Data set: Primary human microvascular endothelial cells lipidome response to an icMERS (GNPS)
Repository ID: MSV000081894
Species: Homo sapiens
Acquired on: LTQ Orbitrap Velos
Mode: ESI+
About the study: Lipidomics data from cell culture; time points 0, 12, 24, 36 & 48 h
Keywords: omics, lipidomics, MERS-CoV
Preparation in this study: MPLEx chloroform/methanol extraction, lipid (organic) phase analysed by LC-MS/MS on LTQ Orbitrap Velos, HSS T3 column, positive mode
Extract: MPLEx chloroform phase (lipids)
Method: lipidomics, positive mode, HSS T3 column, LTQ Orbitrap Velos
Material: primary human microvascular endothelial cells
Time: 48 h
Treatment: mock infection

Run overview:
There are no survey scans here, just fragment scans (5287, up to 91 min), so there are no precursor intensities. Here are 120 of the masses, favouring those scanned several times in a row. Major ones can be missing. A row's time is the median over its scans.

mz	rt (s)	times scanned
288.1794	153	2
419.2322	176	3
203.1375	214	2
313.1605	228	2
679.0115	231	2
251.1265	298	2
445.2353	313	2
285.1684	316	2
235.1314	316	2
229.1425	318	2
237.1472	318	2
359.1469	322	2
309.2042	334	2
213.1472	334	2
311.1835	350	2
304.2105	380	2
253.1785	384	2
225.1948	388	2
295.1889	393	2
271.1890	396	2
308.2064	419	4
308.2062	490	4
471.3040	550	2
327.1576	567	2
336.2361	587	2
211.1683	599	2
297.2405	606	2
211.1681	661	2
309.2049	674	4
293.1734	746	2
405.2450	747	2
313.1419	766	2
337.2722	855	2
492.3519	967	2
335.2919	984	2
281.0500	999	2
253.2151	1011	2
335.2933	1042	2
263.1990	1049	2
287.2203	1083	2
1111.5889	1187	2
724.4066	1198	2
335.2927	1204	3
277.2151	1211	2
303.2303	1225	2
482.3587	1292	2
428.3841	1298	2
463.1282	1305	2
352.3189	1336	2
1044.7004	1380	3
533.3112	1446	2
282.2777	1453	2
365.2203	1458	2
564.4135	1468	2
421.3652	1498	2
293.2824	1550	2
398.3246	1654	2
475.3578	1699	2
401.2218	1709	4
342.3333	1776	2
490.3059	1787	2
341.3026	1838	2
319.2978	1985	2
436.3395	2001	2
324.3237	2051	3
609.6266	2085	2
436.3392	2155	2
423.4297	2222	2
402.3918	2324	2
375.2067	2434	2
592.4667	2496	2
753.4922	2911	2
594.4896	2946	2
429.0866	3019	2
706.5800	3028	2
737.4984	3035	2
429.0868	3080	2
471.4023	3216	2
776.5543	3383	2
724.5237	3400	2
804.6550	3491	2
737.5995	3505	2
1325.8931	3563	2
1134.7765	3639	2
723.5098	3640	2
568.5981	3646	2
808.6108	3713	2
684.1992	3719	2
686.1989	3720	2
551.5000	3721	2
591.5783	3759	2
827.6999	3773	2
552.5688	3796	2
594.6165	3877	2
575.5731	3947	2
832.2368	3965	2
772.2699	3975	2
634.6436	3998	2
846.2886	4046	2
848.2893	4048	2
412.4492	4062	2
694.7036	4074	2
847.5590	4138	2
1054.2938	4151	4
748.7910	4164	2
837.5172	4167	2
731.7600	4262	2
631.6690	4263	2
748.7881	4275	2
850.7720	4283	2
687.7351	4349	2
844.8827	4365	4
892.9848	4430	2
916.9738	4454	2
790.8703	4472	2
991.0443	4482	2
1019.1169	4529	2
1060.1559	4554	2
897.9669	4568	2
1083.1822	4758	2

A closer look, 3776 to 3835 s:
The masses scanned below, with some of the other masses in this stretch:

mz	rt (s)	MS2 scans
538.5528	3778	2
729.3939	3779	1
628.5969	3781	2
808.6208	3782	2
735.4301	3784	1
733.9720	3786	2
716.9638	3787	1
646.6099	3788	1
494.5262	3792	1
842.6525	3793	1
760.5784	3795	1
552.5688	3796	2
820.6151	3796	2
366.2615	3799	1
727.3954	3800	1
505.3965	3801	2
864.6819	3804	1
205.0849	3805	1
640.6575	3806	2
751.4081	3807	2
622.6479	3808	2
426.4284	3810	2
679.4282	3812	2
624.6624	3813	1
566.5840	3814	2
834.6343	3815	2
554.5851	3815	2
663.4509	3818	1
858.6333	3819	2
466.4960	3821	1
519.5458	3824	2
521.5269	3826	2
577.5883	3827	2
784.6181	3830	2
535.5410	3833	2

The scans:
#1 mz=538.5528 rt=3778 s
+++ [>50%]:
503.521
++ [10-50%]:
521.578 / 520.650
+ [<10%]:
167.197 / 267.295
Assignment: Ion formula probably C35H72NO2+.

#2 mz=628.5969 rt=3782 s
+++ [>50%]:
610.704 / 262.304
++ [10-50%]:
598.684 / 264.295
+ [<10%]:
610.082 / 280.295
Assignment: Ion formula C42H78NO2+; adduct and structure open. A better scan would help confirm this. Much of the strong signal is not assigned to this ion.

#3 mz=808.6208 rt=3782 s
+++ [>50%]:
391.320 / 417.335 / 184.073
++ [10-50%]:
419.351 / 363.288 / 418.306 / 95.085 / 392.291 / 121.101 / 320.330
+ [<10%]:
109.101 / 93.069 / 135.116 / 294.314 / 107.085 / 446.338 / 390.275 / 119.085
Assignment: Ion formula C47H87NO7P+; adduct and structure open. Likely class: Glycerophospholipids.
Annotated peaks:
  93.069 = C7H9+
  95.085 = C7H11+
  107.085 = C8H11+
  109.101 = C8H13+
  119.085 = C9H11+
  121.101 = C9H13+
  135.116 = C10H15+
  184.073 = C5H15NO4P+
  294.314 = C20H40N+
  320.330 = C22H42N+
  363.288 = C23H39O3+
  390.275 = C20H41NO4P+
  391.320 = C25H43O3+
  392.291 = C20H43NO4P+
  417.335 = C27H45O3+
  418.306 = C22H45NO4P+
  419.351 = C27H47O3+
  446.338 = C24H49NO4P+

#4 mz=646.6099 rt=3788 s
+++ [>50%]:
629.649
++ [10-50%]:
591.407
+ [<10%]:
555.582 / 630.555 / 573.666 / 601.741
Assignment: Reads as inorganic or metal-containing ion.

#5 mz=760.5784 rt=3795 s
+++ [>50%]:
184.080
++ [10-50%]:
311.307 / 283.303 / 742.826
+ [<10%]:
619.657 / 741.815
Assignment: Ion formula probably C42H83NO8P+. A better scan would help confirm this.

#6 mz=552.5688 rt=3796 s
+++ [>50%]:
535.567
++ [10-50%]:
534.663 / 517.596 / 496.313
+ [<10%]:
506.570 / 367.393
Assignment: Ion formula probably C36H74NO2+.
Annotated peaks:
  367.393 = C25H51O+

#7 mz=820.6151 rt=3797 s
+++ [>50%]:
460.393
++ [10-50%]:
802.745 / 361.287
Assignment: Ion formula probably C48H87NO7P+. A better scan would help confirm this.

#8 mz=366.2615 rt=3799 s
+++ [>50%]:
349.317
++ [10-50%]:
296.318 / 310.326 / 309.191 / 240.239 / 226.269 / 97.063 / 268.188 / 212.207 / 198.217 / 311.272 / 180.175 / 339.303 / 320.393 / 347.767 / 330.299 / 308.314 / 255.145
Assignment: Ion formula probably C21H36NO4+.

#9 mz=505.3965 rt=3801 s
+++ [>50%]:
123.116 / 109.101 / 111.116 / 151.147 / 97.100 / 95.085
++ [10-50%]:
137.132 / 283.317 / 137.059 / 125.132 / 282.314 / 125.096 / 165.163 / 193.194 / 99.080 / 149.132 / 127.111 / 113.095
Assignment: Formula candidates: C30H53N2O4+, score 0.55. If right, neutral C30H52N2O4, [M+H]+. If C30H53N2O4+: fragment formulas: 282.314 C19H40N+, 193.194 C14H25+, 165.163 C12H21+, 151.147 C11H19+, 149.132 C11H17+, 137.132 C10H17+, 137.059 C8H9O2+, 127.111 C8H15O+, 125.132 C9H17+, 125.096 C8H13O+, 123.116 C9H15+, 113.095 C7H13O+, 111.116 C8H15+, 109.101 C8H13+, 99.080 C6H11O+, 97.100 C7H13+, 95.085 C7H11+.

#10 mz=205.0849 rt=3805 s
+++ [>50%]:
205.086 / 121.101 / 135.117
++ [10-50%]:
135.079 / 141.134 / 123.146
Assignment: Ion formula probably C12H13O3+.

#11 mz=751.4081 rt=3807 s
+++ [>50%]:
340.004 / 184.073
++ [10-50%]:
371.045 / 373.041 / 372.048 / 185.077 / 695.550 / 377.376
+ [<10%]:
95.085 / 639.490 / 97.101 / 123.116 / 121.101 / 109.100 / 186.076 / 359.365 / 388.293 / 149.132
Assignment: Small ions: 149.132 C11H17+, 123.116 C9H15+, 121.101 C9H13+, 109.100 C8H13+, 97.101 C7H13+, 95.085 C7H11+.

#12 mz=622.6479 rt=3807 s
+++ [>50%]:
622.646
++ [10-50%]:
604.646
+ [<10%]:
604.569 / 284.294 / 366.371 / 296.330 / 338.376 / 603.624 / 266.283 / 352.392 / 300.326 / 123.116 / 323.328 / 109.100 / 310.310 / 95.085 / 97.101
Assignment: Ion formula probably C41H84NO2+. A better scan would help confirm this.

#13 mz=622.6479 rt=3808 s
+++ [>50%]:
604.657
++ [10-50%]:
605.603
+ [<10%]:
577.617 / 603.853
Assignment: Reads as inorganic or metal-containing ion. A better scan would help confirm this.

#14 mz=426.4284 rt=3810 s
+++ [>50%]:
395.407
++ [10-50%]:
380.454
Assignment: Ion formula C27H56NO2+; adduct and structure open. A better scan would help confirm this. Much of the strong signal is not assigned to this ion.

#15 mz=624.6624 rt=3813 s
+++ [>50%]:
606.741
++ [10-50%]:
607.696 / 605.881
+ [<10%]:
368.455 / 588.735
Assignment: Ion formula C41H86NO2+; adduct and structure open. A better scan would help confirm this.

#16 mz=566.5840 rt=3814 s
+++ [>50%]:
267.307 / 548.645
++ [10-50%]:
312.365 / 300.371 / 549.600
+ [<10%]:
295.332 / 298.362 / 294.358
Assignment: Ion formula probably C37H76NO2+.

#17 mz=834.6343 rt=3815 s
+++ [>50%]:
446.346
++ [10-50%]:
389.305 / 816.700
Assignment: Ion formula C49H89NO7P+; adduct and structure open. A better scan would help confirm this.

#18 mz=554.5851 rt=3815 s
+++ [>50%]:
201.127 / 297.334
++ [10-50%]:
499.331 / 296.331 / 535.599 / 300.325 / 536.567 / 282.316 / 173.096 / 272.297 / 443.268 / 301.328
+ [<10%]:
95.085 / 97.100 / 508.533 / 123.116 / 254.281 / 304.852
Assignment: Ion formula probably C36H76NO2+. A better scan would help confirm this.

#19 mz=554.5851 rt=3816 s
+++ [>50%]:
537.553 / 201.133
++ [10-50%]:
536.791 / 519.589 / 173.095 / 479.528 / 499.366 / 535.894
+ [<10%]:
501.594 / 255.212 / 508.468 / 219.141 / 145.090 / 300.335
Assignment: Ion formula probably C36H76NO2+. A better scan would help confirm this.

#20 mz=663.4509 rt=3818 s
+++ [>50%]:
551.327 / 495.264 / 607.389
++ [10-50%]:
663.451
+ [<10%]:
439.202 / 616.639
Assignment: Likely Tris(2,4-di-tert-butylphenyl)phosphate, CC(C)(C)c1ccc(OP(=O)(Oc2ccc(C(C)(C)C)cc2C(C)(C)C)Oc2ccc(C(C)(C)C)cc2C(C)(C)C)c(C(C)(C)C)c1 or a close isomer (C42H63O4P, [M+H]+). Likely class: Organic phosphoric acids and derivatives.
Annotated peaks:
  439.202 = C26H32O4P+
  495.264 = C30H40O4P+
  551.327 = C34H48O4P+
  607.389 = C38H56O4P+ (loss of C4H8)
  663.451 = C42H64O4P+ (precursor)
Chance of each structure for C42H63O4P [M+H]+:
  Tris(2,4-di-tert-butylphenyl)phosphate, CC(C)(C)c1ccc(OP(=O)(Oc2ccc(C(C)(C)C)cc2C(C)(C)C)Oc2ccc(C(C)(C)C)cc2C(C)(C)C)c(C(C)(C)C)c1, p=40%
  tris(3,5-ditert-butylphenyl) phosphate, CC(C)(C)c1cc(OP(=O)(Oc2cc(C(C)(C)C)cc(C(C)(C)C)c2)Oc2cc(C(C)(C)C)cc(C(C)(C)C)c2)cc(C(C)(C)C)c1, p=4%
  something else, p=56%

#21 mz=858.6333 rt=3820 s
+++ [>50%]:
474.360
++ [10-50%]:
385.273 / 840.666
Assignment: Ion formula C51H89NO7P+; adduct and structure open. Likely class: Glycerophospholipids. A better scan would help confirm this.
Annotated peaks:
  385.273 = C25H37O3+

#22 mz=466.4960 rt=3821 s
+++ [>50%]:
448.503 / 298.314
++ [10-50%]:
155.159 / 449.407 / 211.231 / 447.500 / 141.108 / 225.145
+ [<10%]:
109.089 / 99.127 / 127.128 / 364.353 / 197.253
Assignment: Ion formula probably C31H64NO+. A better scan would help confirm this.

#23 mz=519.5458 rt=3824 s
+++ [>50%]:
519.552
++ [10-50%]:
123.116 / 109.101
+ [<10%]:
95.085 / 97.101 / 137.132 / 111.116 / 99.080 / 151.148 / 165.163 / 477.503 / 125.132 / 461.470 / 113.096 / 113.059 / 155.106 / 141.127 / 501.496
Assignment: Formula candidates: C36H71O+, score 0.56. If right, neutral C36H70O, [M+H]+. If C36H71O+: assigned product ions: 477.503 C33H65O+, 461.470 C32H61O+, 165.163 C12H21+, 151.148 C11H19+, 141.127 C9H17O+, 137.132 C10H17+, 125.132 C9H17+, 123.116 C9H15+, 113.096 C7H13O+, 111.116 C8H15+, 109.101 C8H13+, 99.080 C6H11O+, 97.101 C7H13+, 95.085 C7H11+.

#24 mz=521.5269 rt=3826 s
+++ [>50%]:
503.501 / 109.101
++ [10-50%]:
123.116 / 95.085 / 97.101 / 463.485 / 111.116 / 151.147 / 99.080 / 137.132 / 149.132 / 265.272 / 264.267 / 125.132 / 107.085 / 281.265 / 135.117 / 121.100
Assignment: Small ions: 151.147 C11H19+, 149.132 C11H17+, 137.132 C10H17+, 135.117 C10H15+, 125.132 C9H17+, 123.116 C9H15+, 121.100 C9H13+, 111.116 C8H15+, 109.101 C8H13+, 107.085 C8H11+, 97.101 C7H13+, 95.085 C7H11+.

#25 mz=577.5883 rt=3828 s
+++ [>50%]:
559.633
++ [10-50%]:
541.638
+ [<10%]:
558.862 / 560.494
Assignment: Ion formula probably C39H77O2+. A better scan would help confirm this.

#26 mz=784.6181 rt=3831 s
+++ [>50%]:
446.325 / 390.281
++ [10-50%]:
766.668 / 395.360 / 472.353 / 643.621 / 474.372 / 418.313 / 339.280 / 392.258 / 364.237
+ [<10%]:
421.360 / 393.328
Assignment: Ion formula probably C45H87NO7P+.

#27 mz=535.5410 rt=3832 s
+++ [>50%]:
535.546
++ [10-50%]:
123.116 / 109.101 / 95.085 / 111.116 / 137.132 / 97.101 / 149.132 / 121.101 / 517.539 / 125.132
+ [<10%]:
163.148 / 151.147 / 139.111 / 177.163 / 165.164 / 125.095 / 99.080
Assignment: Ion formula probably C36H71O2+. A better scan would help confirm this.
Annotated peaks:
  95.085 = C7H11+
  97.101 = C7H13+
  99.080 = C6H11O+
  109.101 = C8H13+
  111.116 = C8H15+
  121.101 = C9H13+
  123.116 = C9H15+
  125.095 = C8H13O+
  125.132 = C9H17+
  137.132 = C10H17+
  139.111 = C9H15O+
  149.132 = C11H17+
  151.147 = C11H19+
  163.148 = C12H19+
  165.164 = C12H21+
  177.163 = C13H21+
  535.546 = C36H71O2+ (precursor)

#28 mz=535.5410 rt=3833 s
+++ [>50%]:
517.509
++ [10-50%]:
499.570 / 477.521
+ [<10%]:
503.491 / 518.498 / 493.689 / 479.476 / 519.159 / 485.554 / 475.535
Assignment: Ion formula probably C36H71O2+. A better scan would help confirm this.

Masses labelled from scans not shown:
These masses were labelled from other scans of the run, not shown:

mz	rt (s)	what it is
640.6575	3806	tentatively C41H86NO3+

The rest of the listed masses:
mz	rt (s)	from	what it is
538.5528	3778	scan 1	tentatively C35H72NO2+
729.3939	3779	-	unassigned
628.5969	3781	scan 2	probably C42H78NO2+ (the spectrum may be mixed)
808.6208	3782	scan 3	C47H87NO7P+
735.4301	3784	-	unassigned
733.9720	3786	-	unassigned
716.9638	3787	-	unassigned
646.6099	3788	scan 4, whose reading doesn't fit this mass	unassigned
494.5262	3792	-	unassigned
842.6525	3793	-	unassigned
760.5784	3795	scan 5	tentatively C42H83NO8P+
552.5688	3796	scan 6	tentatively C36H74NO2+
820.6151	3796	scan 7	tentatively C48H87NO7P+
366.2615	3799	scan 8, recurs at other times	tentatively C21H36NO4+ (perhaps background, or a peak's tail)
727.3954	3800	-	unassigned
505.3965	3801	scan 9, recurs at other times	unassigned (perhaps background, or a peak's tail)
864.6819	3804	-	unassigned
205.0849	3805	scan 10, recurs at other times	tentatively C12H13O3+ (perhaps background, or a peak's tail)
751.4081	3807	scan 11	unassigned
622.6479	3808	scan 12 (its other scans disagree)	tentatively C41H84NO2+
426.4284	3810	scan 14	probably C27H56NO2+ (the spectrum may be mixed)
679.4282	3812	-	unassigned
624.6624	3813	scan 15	probably C41H86NO2+
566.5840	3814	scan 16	tentatively C37H76NO2+
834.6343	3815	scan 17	probably C49H89NO7P+
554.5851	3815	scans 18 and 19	tentatively C36H76NO2+
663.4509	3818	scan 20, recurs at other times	likely Tris(2,4-di-tert-butylphenyl)phosphate or an isomer, C42H63O4P [M+H]+, usually a lab contaminant (perhaps background, or a peak's tail)
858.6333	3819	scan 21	probably C51H89NO7P+
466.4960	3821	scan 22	tentatively C31H64NO+
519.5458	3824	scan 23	unassigned
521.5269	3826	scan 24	unassigned
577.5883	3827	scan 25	tentatively C39H77O2+
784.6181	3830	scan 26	tentatively C45H87NO7P+
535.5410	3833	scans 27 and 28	tentatively C36H71O2+